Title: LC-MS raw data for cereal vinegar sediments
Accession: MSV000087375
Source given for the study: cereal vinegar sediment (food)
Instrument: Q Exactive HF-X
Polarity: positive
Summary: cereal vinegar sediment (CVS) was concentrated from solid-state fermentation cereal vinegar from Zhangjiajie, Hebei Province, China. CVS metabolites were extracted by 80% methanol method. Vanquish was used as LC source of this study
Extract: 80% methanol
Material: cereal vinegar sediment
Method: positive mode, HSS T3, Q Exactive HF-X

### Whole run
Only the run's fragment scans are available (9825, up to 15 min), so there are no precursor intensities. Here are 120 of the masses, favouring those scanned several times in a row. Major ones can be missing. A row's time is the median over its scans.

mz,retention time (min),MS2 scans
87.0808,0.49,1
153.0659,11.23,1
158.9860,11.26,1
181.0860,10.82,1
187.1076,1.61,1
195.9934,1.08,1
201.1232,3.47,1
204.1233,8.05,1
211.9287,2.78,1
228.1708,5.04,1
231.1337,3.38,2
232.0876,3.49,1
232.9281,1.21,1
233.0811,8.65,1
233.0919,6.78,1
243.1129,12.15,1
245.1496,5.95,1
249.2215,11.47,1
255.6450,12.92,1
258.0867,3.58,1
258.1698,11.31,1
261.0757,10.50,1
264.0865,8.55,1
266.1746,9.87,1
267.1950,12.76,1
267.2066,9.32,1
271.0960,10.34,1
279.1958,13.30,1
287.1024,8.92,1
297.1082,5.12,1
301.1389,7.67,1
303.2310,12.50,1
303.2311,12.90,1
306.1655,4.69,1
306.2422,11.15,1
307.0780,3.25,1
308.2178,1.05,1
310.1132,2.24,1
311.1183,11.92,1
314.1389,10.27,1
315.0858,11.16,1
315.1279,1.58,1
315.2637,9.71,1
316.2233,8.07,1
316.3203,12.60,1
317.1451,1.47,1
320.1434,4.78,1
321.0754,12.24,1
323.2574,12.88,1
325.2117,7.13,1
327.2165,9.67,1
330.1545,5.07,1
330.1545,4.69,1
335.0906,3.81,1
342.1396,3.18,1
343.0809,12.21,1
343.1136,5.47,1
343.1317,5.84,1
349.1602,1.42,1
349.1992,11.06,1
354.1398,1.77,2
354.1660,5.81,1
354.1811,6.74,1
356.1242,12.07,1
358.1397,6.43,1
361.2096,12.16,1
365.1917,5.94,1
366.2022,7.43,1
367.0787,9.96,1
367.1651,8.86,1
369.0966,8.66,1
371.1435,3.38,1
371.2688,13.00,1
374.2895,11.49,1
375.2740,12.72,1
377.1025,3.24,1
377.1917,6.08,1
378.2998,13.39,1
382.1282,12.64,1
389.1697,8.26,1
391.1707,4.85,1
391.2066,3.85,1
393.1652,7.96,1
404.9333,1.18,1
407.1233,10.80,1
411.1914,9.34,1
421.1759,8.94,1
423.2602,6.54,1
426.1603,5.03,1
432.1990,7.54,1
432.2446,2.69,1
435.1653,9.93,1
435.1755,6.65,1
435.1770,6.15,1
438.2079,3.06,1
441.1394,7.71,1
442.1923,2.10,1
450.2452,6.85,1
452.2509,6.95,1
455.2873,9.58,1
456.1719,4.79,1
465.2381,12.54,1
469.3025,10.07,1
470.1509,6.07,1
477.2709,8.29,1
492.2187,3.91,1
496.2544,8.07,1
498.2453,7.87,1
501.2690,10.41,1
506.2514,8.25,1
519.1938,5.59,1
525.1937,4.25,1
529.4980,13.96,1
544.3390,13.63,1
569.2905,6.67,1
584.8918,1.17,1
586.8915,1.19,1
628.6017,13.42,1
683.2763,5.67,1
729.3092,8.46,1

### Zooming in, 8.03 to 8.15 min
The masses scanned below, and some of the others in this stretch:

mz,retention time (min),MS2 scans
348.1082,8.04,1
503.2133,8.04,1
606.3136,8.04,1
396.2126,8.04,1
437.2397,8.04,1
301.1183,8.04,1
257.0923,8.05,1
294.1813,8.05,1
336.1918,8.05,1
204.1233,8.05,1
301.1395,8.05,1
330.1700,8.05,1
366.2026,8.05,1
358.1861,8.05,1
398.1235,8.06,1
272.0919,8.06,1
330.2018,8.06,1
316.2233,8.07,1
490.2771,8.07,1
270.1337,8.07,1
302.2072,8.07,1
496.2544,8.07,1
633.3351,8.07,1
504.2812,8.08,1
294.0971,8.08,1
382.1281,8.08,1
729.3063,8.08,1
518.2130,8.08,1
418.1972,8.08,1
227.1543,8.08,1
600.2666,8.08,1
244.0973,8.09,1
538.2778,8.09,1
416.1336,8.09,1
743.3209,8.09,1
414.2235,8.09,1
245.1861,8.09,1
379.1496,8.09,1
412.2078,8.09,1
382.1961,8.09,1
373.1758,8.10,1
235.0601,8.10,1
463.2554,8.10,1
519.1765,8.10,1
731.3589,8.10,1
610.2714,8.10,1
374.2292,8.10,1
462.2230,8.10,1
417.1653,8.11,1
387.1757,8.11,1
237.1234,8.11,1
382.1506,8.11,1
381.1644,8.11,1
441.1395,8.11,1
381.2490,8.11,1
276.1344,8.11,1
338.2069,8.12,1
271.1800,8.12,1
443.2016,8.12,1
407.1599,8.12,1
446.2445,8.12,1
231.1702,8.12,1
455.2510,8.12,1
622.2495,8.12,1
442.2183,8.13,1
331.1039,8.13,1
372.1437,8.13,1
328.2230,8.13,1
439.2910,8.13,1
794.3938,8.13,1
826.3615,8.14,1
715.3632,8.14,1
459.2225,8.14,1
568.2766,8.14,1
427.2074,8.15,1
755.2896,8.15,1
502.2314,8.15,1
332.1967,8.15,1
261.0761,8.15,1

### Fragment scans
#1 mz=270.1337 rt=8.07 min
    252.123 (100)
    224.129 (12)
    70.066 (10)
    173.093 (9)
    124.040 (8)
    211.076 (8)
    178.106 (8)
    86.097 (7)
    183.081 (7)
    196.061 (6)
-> Ion formula probably C13H20NO5+. Confidence 0.81.
Peak assignments: 70.066 C4H8N+; 86.097 C5H12N+ loss of C8H8O5; 124.040 C6H6NO2+ loss of C7H14O3; 196.061 C9H10NO4+ loss of C4H10O; 224.129 C12H18NO3+ loss of CH2O2; 252.123 C13H18NO4+ loss of H2O

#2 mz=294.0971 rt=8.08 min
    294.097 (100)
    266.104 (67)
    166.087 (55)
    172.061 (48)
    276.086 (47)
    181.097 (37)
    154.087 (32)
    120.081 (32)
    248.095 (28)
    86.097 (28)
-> Ion formula probably C14H16NO6+. Another ion of the same compound would help confirm this. Confidence 0.90.
Peak assignments: 120.081 C8H10N+ loss of C6H6O6; 154.087 C8H12NO2+ loss of C6H4O4; 166.087 C9H12NO2+ loss of C5H4O4; 172.061 C7H10NO4+ loss of C7H6O2; 266.104 C13H16NO5+ loss of CO; 294.097 precursor

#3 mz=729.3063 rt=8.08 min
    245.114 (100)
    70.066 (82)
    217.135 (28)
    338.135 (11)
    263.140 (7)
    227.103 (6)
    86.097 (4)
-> Ion formula probably C34H45N6O12+. Confidence 0.77.
Peak assignments: 70.066 C4H8N+; 86.097 C5H12N+; 217.135 C13H17N2O+; 227.103 C10H15N2O4+; 245.114 C10H17N2O5+; 263.140 C14H19N2O3+; 338.135 C15H20N3O6+

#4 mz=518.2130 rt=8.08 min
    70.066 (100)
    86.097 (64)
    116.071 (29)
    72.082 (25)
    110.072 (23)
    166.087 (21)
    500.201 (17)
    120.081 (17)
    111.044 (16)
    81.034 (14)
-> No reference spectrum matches. Tentative formulas, best first: C25H32N3O9+, score 0.67. Top candidate: [M+H]+ of C25H31N3O9. If C25H32N3O9+: fragments: 166.087 C9H12NO2+, 120.081 C8H10N+, 116.071 C5H10NO2+, 111.044 C6H7O2+, 110.072 C5H8N3+, 86.097 C5H12N+, 81.034 C5H5O+, 72.082 C4H10N+, 70.066 C4H8N+.

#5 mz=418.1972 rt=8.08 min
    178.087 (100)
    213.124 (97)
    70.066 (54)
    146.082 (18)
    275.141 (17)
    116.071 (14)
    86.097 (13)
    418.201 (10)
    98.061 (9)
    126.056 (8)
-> C21H28N3O6+; most likely C21H27N3O6 as [M+H]+. No structure assigned. Confidence 1.00.
Peak assignments: 70.066 C4H8N+; 86.097 C5H12N+; 98.061 C5H8NO+; 116.071 C5H10NO2+; 126.056 C6H8NO2+; 146.082 C6H12NO3+; 178.087 C10H12NO2+; 213.124 C10H17N2O3+; 275.141 C15H19N2O3+ loss of C6H9NO3; 418.201 precursor

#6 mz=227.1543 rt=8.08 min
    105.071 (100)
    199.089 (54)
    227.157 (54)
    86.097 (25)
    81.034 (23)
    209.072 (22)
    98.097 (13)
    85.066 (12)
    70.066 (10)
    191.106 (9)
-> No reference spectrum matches. No confident formula. Low-mass fragments fit 105.071 C8H9+, 98.097 C6H12N+, 86.097 C5H12N+, 70.066 C4H8N+. Possible markers: 86.097 (leucine or isoleucine immonium).

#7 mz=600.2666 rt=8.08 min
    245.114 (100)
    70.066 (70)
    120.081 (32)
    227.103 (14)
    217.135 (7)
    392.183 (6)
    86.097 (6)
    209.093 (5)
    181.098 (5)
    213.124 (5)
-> C29H38N5O9+; most likely C29H37N5O9 as [M+H]+. No structure assigned. Confidence 0.90.
Peak assignments: 70.066 C4H8N+; 86.097 C5H12N+; 120.081 C8H10N+; 181.098 C9H13N2O2+; 209.093 C10H13N2O3+; 213.124 C10H17N2O3+; 217.135 C13H17N2O+; 227.103 C10H15N2O4+; 245.114 C10H17N2O5+; 392.183 C19H26N3O6+
Ranked candidates for C29H37N5O9 [M+H]+: O=C(O)CCC(NC(=O)C1CCCN1C(=O)C(Cc1ccccc1)NC(=O)C1CCCN1C(=O)C1CCC(=O)N1)C(=O)O (in silico), p=0.15; not listed, p=0.85

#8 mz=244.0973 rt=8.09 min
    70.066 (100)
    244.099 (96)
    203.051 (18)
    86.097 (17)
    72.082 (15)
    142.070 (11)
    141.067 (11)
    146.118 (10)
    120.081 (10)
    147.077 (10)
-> Ion formula probably C14H14NO3+. Another ion of the same compound would help confirm this. Confidence 0.53.
Peak assignments: 70.066 C4H8N+ loss of C10H6O3; 120.081 C8H10N+ loss of C6H4O3; 244.099 precursor

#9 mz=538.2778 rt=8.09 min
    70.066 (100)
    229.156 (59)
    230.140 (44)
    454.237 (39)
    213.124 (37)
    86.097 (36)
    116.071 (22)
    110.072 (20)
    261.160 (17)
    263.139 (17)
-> Ion formula probably C26H40N3O9+. Confidence 0.56.
Peak assignments: 70.066 C4H8N+; 86.097 C5H12N+; 110.072 C5H8N3+; 116.071 C5H10NO2+; 213.124 C10H17N2O3+; 229.156 C11H21N2O3+; 230.140 C11H20NO4+; 261.160 C15H21N2O2+; 263.139 C14H19N2O3+; 454.237 C25H32N3O5+

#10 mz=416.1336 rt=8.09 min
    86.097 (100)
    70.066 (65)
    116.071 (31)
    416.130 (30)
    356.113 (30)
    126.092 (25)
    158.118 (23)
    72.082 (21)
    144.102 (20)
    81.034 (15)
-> Ion formula probably C21H22NO8+. Another ion of the same compound would help confirm this. Confidence 0.66.
Peak assignments: 70.066 C4H8N+; 72.082 C4H10N+; 81.034 C5H5O+; 86.097 C5H12N+; 116.071 C5H10NO2+; 126.092 C7H12NO+; 144.102 C7H14NO2+; 356.113 C19H18NO6+ loss of C2H4O2

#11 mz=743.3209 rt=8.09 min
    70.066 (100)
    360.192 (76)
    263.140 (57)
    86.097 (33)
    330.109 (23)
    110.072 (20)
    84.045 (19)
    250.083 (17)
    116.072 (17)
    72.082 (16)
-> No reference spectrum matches. No confident formula. Low-mass fragments fit 116.072 C5H10NO2+, 110.072 C5H8N3+, 86.097 C5H12N+, 84.045 C4H6NO+, 72.082 C4H10N+, 70.066 C4H8N+. Possible markers: 110.072 (histidine immonium), 86.097 (leucine or isoleucine immonium), 84.045 (glutamate or glutamine fragment).

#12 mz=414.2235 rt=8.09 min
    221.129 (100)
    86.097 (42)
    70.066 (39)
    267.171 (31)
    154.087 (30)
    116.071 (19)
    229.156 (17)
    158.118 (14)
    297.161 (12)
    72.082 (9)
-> C19H32N3O7+; most likely C19H31N3O7 as [M+H]+. No structure assigned. A better scan would help confirm this. Confidence 0.88.
Peak assignments: 70.066 C4H8N+; 72.082 C4H10N+; 86.097 C5H12N+; 116.071 C5H10NO2+; 154.087 C8H12NO2+; 158.118 C8H16NO2+; 221.129 C12H17N2O2+ loss of C7H15NO5; 229.156 C11H21N2O3+ loss of C8H11NO4; 267.171 C14H23N2O3+ loss of C5H9NO4; 297.161 C18H21N2O2+

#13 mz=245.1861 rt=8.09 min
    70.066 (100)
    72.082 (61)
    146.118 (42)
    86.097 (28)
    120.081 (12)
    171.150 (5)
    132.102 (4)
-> C12H25N2O3+; most likely C12H24N2O3 as [M+H]+. No structure assigned. Confidence 0.93. Likely class: Carboxylic acids and derivatives.
Peak assignments: 70.066 C4H8N+ loss of C8H17NO3; 72.082 C4H10N+ loss of C8H15NO3; 86.097 C5H12N+ loss of C7H13NO3; 120.081 C8H10N+; 132.102 C6H14NO2+ loss of C6H11NO; 146.118 C7H16NO2+ loss of C5H9NO; 171.150 C9H19N2O+ loss of C3H6O2

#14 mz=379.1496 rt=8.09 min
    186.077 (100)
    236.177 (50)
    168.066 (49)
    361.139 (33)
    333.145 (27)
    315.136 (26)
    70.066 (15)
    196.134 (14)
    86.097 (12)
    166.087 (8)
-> C18H23N2O7+; most likely C18H22N2O7 as [M+H]+. No structure assigned. Confidence 0.95. Likely class: Carboxylic acids and derivatives.
Peak assignments: 70.066 C4H8N+; 86.097 C5H12N+; 166.087 C9H12NO2+; 168.066 C8H10NO3+; 186.077 C8H12NO4+ loss of C10H11NO3; 196.134 C11H18NO2+ loss of C7H5NO5; 315.136 C17H19N2O4+ loss of CH2O2 + H2O; 333.145 C17H21N2O5+ loss of CH2O2

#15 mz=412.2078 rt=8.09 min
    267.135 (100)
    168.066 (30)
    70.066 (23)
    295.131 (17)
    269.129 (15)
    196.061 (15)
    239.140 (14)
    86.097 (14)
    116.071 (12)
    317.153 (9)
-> C19H30N3O7+; most likely C19H29N3O7 as [M+H]+. No structure assigned. Confidence 0.82.
Peak assignments: 70.066 C4H8N+; 86.097 C5H12N+; 116.071 C5H10NO2+; 168.066 C8H10NO3+; 196.061 C9H10NO4+; 239.140 C12H19N2O3+ loss of C7H11NO4; 267.135 C13H19N2O4+ loss of C6H11NO3; 269.129 C16H17N2O2+; 295.131 C14H19N2O5+ loss of C5H11NO2

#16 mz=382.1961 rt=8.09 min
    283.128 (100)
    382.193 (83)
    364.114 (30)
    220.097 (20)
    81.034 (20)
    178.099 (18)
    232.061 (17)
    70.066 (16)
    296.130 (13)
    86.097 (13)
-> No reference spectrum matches. No confident formula. Low-mass fragments fit 86.097 C5H12N+, 81.034 C5H5O+, 70.066 C4H8N+. Possible markers: 70.066 (proline immonium).

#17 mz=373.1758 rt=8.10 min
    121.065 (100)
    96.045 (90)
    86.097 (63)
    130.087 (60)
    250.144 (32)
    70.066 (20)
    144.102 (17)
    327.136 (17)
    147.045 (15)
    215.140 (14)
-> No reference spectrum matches. Tentative formulas, best first: C20H25N2O5+, score 0.75. Top candidate: [M+H]+ of C20H24N2O5. If C20H25N2O5+: fragment formulas: 327.136 C18H19N2O4+, 250.144 C14H20NO3+, 215.140 C10H19N2O3+, 147.045 C9H7O2+, 144.102 C7H14NO2+, 130.087 C6H12NO2+, 121.065 C8H9O+, 96.045 C5H6NO+, 86.097 C5H12N+, 70.066 C4H8N+. Precursor loses C2H6O to 327.136.

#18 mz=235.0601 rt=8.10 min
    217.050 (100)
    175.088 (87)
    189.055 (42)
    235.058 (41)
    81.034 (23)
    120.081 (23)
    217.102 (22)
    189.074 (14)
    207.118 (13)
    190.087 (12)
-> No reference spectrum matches. No confident formula. Precursor loses H2O to 217.050, CH2O2 to 189.055. Low-mass fragments fit 81.034 C5H5O+.

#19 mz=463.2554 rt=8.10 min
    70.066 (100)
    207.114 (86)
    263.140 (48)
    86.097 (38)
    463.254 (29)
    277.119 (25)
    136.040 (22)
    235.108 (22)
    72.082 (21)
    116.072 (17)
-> Ion formula probably C23H35N4O6+. A better scan would help confirm this. Confidence 0.73.
Peak assignments: 70.066 C4H8N+; 72.082 C4H10N+; 86.097 C5H12N+; 116.072 C5H10NO2+; 136.040 C7H6NO2+; 207.114 C11H15N2O2+; 235.108 C12H15N2O3+; 263.140 C14H19N2O3+; 277.119 C14H17N2O4+ loss of C9H18N2O2; 463.254 precursor

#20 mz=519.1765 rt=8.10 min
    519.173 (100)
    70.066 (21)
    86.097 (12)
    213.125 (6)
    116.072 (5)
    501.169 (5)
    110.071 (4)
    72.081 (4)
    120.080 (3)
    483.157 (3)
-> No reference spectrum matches. No confident formula. Precursor loses H2O to 501.169, 2 H2O to 483.157. Low-mass fragments fit 116.072 C5H10NO2+, 110.071 C5H8N3+, 86.097 C5H12N+, 72.081 C4H10N+, 70.066 C4H8N+. Possible markers: 110.071 (histidine immonium), 86.097 (leucine or isoleucine immonium), 70.066 (proline immonium).

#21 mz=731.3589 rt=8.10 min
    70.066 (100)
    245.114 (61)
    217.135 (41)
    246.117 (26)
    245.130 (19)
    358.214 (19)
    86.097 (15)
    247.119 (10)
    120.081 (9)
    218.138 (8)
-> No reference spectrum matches. No confident formula. Low-mass fragments fit 120.081 C8H10N+, 86.097 C5H12N+, 70.066 C4H8N+. Possible markers: 86.097 (leucine or isoleucine immonium), 70.066 (proline immonium).

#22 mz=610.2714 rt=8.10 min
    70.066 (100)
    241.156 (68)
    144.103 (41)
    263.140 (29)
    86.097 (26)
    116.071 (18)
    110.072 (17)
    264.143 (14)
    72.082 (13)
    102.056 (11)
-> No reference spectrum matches. No confident formula. Low-mass fragments fit 144.103 C7H14NO2+, 116.071 C5H10NO2+, 102.056 C4H8NO2+, 86.097 C5H12N+, 72.082 C4H10N+, 70.066 C4H8N+. Possible markers: 86.097 (leucine or isoleucine immonium), 70.066 (proline immonium).

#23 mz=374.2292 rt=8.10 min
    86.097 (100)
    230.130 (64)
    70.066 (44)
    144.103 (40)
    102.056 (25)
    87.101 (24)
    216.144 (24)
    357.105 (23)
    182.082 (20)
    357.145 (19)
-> C17H32N3O6+; most likely C17H31N3O6 as [M+H]+. No structure assigned. A better scan would help confirm this. Confidence 0.91.
Peak assignments: 70.066 C4H8N+; 86.097 C5H12N+; 102.056 C4H8NO2+; 144.103 C7H14NO2+; 182.082 C9H12NO3+ loss of C8H20N2O3

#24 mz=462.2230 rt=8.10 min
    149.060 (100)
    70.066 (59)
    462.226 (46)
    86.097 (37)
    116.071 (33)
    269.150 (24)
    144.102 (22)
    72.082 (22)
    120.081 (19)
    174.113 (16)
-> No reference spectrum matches. Tentative formulas, best first: C23H32N3O7+, score 0.59. Top candidate: [M+H]+ of C23H31N3O7. If C23H32N3O7+: assigned product ions: 269.150 C13H21N2O4+, 174.113 C8H16NO3+, 149.060 C9H9O2+, 144.102 C7H14NO2+, 120.081 C8H10N+, 116.071 C5H10NO2+, 86.097 C5H12N+, 72.082 C4H10N+, 70.066 C4H8N+.

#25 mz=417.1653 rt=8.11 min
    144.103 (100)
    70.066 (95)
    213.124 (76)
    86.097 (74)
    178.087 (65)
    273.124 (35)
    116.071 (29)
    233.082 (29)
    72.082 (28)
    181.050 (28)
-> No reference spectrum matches. Tentative formulas, best first: C21H25N2O7+, score 0.65. Top candidate: [M+H]+ of C21H24N2O7. If C21H25N2O7+: fragments: 273.124 C15H17N2O3+, 233.082 C13H13O4+, 213.124 C10H17N2O3+, 181.050 C9H9O4+, 178.087 C10H12NO2+, 144.103 C7H14NO2+, 116.071 C5H10NO2+, 86.097 C5H12N+, 72.082 C4H10N+, 70.066 C4H8N+.

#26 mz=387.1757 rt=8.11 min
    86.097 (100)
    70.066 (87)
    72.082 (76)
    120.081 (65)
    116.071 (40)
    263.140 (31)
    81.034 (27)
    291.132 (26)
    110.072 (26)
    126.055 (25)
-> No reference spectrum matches. No confident formula. Low-mass fragments fit 126.055 C6H8NO2+, 120.081 C8H10N+, 116.071 C5H10NO2+, 110.072 C5H8N3+, 86.097 C5H12N+, 81.034 C5H5O+, 72.082 C4H10N+, 70.066 C4H8N+. Possible markers: 120.081 (phenylalanine immonium), 110.072 (histidine immonium), 86.097 (leucine or isoleucine immonium).

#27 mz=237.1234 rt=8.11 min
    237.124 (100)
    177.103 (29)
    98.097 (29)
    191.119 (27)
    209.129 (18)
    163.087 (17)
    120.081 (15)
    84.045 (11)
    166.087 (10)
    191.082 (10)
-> Composition C12H17N2O3+; not identified further. Confidence 0.99.
Peak assignments: 84.045 C4H6NO+ loss of C8H11NO2; 98.097 C6H12N+ loss of C6H5NO3; 120.081 C8H10N+ loss of C4H7NO3; 163.087 C9H11N2O+ loss of C3H6O2; 166.087 C9H12NO2+ loss of C3H5NO; 177.103 C10H13N2O+ loss of C2H4O2; 191.082 C10H11N2O2+ loss of C2H6O; 191.119 C11H15N2O+ loss of CH2O2; 209.129 C11H17N2O2+ loss of CO; 237.124 precursor

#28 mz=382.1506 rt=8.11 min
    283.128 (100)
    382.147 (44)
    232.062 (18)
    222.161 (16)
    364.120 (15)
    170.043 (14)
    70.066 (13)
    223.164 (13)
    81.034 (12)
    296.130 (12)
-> Ion formula probably C18H24NO8+. A better scan would help confirm this.

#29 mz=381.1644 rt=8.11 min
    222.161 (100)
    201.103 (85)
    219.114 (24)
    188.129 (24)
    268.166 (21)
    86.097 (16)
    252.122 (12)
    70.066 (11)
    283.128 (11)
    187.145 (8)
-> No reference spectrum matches. No confident formula. Precursor loses C5H7NO3 to 252.122, C6H12O6 to 201.103. Low-mass fragments fit 86.097 C5H12N+, 70.066 C4H8N+. Possible markers: 86.097 (leucine or isoleucine immonium).

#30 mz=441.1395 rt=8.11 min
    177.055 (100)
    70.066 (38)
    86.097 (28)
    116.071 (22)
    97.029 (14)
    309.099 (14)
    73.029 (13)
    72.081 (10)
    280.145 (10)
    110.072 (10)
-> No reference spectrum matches. No confident formula. Precursor loses C5H8O4 to 309.099. Low-mass fragments fit 116.071 C5H10NO2+, 110.072 C5H8N3+, 97.029 C5H5O2+, 86.097 C5H12N+, 73.029 C3H5O2+, 72.081 C4H10N+, 70.066 C4H8N+. Possible markers: 86.097 (leucine or isoleucine immonium), 70.066 (proline immonium).

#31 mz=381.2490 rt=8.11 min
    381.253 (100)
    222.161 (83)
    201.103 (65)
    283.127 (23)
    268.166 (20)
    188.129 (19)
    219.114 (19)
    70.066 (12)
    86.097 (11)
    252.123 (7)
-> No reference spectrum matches. Tentative formulas, best first: C19H33N4O4+, score 0.31. Low-mass fragments fit 86.097 C5H12N+, 70.066 C4H8N+.

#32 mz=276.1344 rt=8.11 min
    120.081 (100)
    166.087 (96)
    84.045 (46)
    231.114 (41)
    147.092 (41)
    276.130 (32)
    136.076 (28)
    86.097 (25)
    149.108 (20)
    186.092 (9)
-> C14H18N3O3+; most likely C14H17N3O3 as [M+H]+. No structure assigned. Confidence 0.76. Likely class: Carboxylic acids and derivatives.
Peak assignments: 84.045 C4H6NO+ loss of C10H12N2O2; 86.097 C5H12N+ loss of C9H6N2O3; 120.081 C8H10N+ loss of C6H8N2O3; 136.076 C8H10NO+ loss of C6H8N2O2; 147.092 C9H11N2+ loss of C5H7NO3; 149.108 C9H13N2+ loss of C5H5NO3; 166.087 C9H12NO2+ loss of C5H6N2O; 186.092 C12H12NO+ loss of C2H6N2O2; 231.114 C13H15N2O2+ loss of CH3NO

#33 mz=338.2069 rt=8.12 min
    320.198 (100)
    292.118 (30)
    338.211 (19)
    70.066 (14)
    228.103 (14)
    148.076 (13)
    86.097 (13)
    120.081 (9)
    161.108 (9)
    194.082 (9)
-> C17H28N3O4+; most likely C17H27N3O4 as [M+H]+. No structure assigned. Confidence 0.83.
Peak assignments: 70.066 C4H8N+; 86.097 C5H12N+; 120.081 C8H10N+; 148.076 C9H10NO+ loss of C8H18N2O3; 161.108 C10H13N2+ loss of C7H15NO4; 194.082 C10H12NO3+ loss of C7H16N2O; 228.103 C14H14NO2+; 320.198 C17H26N3O3+ loss of H2O; 338.211 precursor

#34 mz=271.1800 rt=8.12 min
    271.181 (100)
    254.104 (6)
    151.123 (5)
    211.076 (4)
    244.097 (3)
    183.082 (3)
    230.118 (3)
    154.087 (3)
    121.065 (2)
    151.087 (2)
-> Likely calcium adduct ion: CaC11H27N4O+. Confidence 0.52.

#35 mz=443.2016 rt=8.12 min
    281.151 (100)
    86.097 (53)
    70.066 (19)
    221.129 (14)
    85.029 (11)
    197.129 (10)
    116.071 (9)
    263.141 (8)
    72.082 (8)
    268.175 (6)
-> Ion formula probably C20H31N2O9+. Confidence 0.56.
Peak assignments: 70.066 C4H8N+; 72.082 C4H10N+; 85.029 C4H5O2+; 86.097 C5H12N+; 116.071 C5H10NO2+; 197.129 C10H17N2O2+; 221.129 C12H17N2O2+; 263.141 C14H19N2O3+ loss of C6H12O6; 281.151 C14H21N2O4+ loss of C6H10O5

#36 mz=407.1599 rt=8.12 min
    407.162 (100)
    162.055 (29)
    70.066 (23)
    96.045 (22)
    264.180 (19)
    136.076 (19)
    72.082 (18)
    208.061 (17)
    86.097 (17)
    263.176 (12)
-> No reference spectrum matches. Tentative formulas, best first: C15H27N4O7S+, score 0.08. Low-mass fragments fit 136.076 C8H10NO+, 96.045 C5H6NO+, 86.097 C5H12N+, 72.082 C4H10N+, 70.066 C4H8N+. Possible markers: 136.076 (tyrosine immonium), 86.097 (leucine or isoleucine immonium), 70.066 (proline immonium).

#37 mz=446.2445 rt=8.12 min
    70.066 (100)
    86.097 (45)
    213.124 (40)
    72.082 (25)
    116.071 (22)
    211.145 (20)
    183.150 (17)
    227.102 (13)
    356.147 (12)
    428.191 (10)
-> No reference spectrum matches. No confident formula. Low-mass fragments fit 116.071 C5H10NO2+, 86.097 C5H12N+, 72.082 C4H10N+, 70.066 C4H8N+. Possible markers: 86.097 (leucine or isoleucine immonium), 70.066 (proline immonium).

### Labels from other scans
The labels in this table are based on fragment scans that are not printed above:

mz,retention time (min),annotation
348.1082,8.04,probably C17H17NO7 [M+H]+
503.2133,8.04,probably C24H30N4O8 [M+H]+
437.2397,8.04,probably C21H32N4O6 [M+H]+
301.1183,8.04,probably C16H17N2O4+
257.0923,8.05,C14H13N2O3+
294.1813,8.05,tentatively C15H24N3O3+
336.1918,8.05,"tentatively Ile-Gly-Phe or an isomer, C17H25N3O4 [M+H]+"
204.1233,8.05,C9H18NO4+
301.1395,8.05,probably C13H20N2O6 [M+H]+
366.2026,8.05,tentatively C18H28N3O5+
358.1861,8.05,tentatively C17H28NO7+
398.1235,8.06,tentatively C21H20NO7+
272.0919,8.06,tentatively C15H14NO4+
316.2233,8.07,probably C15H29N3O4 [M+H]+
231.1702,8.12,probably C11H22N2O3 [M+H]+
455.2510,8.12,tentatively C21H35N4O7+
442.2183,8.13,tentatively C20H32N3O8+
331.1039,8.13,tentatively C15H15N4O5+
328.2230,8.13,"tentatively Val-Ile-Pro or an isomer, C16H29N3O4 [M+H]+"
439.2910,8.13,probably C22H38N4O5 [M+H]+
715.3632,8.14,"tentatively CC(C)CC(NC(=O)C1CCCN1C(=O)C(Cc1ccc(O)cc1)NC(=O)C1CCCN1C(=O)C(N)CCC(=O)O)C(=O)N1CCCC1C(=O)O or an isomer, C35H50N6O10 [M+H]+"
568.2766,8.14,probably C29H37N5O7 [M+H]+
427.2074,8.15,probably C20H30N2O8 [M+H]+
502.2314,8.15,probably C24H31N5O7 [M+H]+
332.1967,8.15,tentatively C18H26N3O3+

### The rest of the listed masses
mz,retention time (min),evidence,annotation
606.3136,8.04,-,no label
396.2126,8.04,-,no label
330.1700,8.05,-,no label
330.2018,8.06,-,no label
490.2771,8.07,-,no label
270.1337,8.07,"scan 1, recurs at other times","tentatively C13H20NO5+ (perhaps background, or a peak's tail)"
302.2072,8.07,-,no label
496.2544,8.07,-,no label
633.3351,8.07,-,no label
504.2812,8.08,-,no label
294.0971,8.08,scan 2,tentatively C14H16NO6+
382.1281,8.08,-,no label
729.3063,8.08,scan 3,tentatively C34H45N6O12+
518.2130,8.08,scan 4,no label
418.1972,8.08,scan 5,probably C21H27N3O6 [M+H]+
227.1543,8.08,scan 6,no label
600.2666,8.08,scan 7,probably C29H37N5O9 [M+H]+
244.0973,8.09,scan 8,tentatively C14H14NO3+
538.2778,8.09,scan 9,tentatively C26H40N3O9+
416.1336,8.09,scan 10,tentatively C21H22NO8+
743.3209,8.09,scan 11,no label
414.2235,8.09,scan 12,probably C19H31N3O7 [M+H]+
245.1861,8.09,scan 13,probably C12H24N2O3 [M+H]+
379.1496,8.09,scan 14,probably C18H22N2O7 [M+H]+
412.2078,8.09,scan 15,probably C19H29N3O7 [M+H]+
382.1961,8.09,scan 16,no label
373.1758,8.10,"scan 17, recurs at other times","no label (perhaps background, or a peak's tail)"
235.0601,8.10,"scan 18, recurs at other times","no label (perhaps background, or a peak's tail)"
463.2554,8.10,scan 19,tentatively C23H35N4O6+
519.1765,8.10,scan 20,no label
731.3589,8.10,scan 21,no label
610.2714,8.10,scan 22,no label
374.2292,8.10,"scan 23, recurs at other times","probably C17H31N3O6 [M+H]+ (perhaps background, or a peak's tail)"
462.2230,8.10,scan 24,no label
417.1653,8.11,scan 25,no label
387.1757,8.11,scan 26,no label
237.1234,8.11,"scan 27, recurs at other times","C12H17N2O3+ (perhaps background, or a peak's tail)"
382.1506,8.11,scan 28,tentatively C18H24NO8+
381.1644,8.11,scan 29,no label
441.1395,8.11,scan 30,no label
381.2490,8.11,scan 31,no label
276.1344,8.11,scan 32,probably C14H17N3O3 [M+H]+
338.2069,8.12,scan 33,probably C17H27N3O4 [M+H]+
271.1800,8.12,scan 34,probably a calcium adduct ion
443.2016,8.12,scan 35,tentatively C20H31N2O9+
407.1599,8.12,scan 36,no label
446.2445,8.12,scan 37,no label
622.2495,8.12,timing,probably [M+Na]+ of the molecule that gives 600.2666 (C29H37N5O9)
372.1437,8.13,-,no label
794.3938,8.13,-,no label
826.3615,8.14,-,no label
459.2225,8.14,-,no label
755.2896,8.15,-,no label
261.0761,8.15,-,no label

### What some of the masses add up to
- At 8.08 min, 2 masses probably come from one molecule, C29H37N5O9: 600.2666 [M+H]+ and 622.2495 [M+Na]+.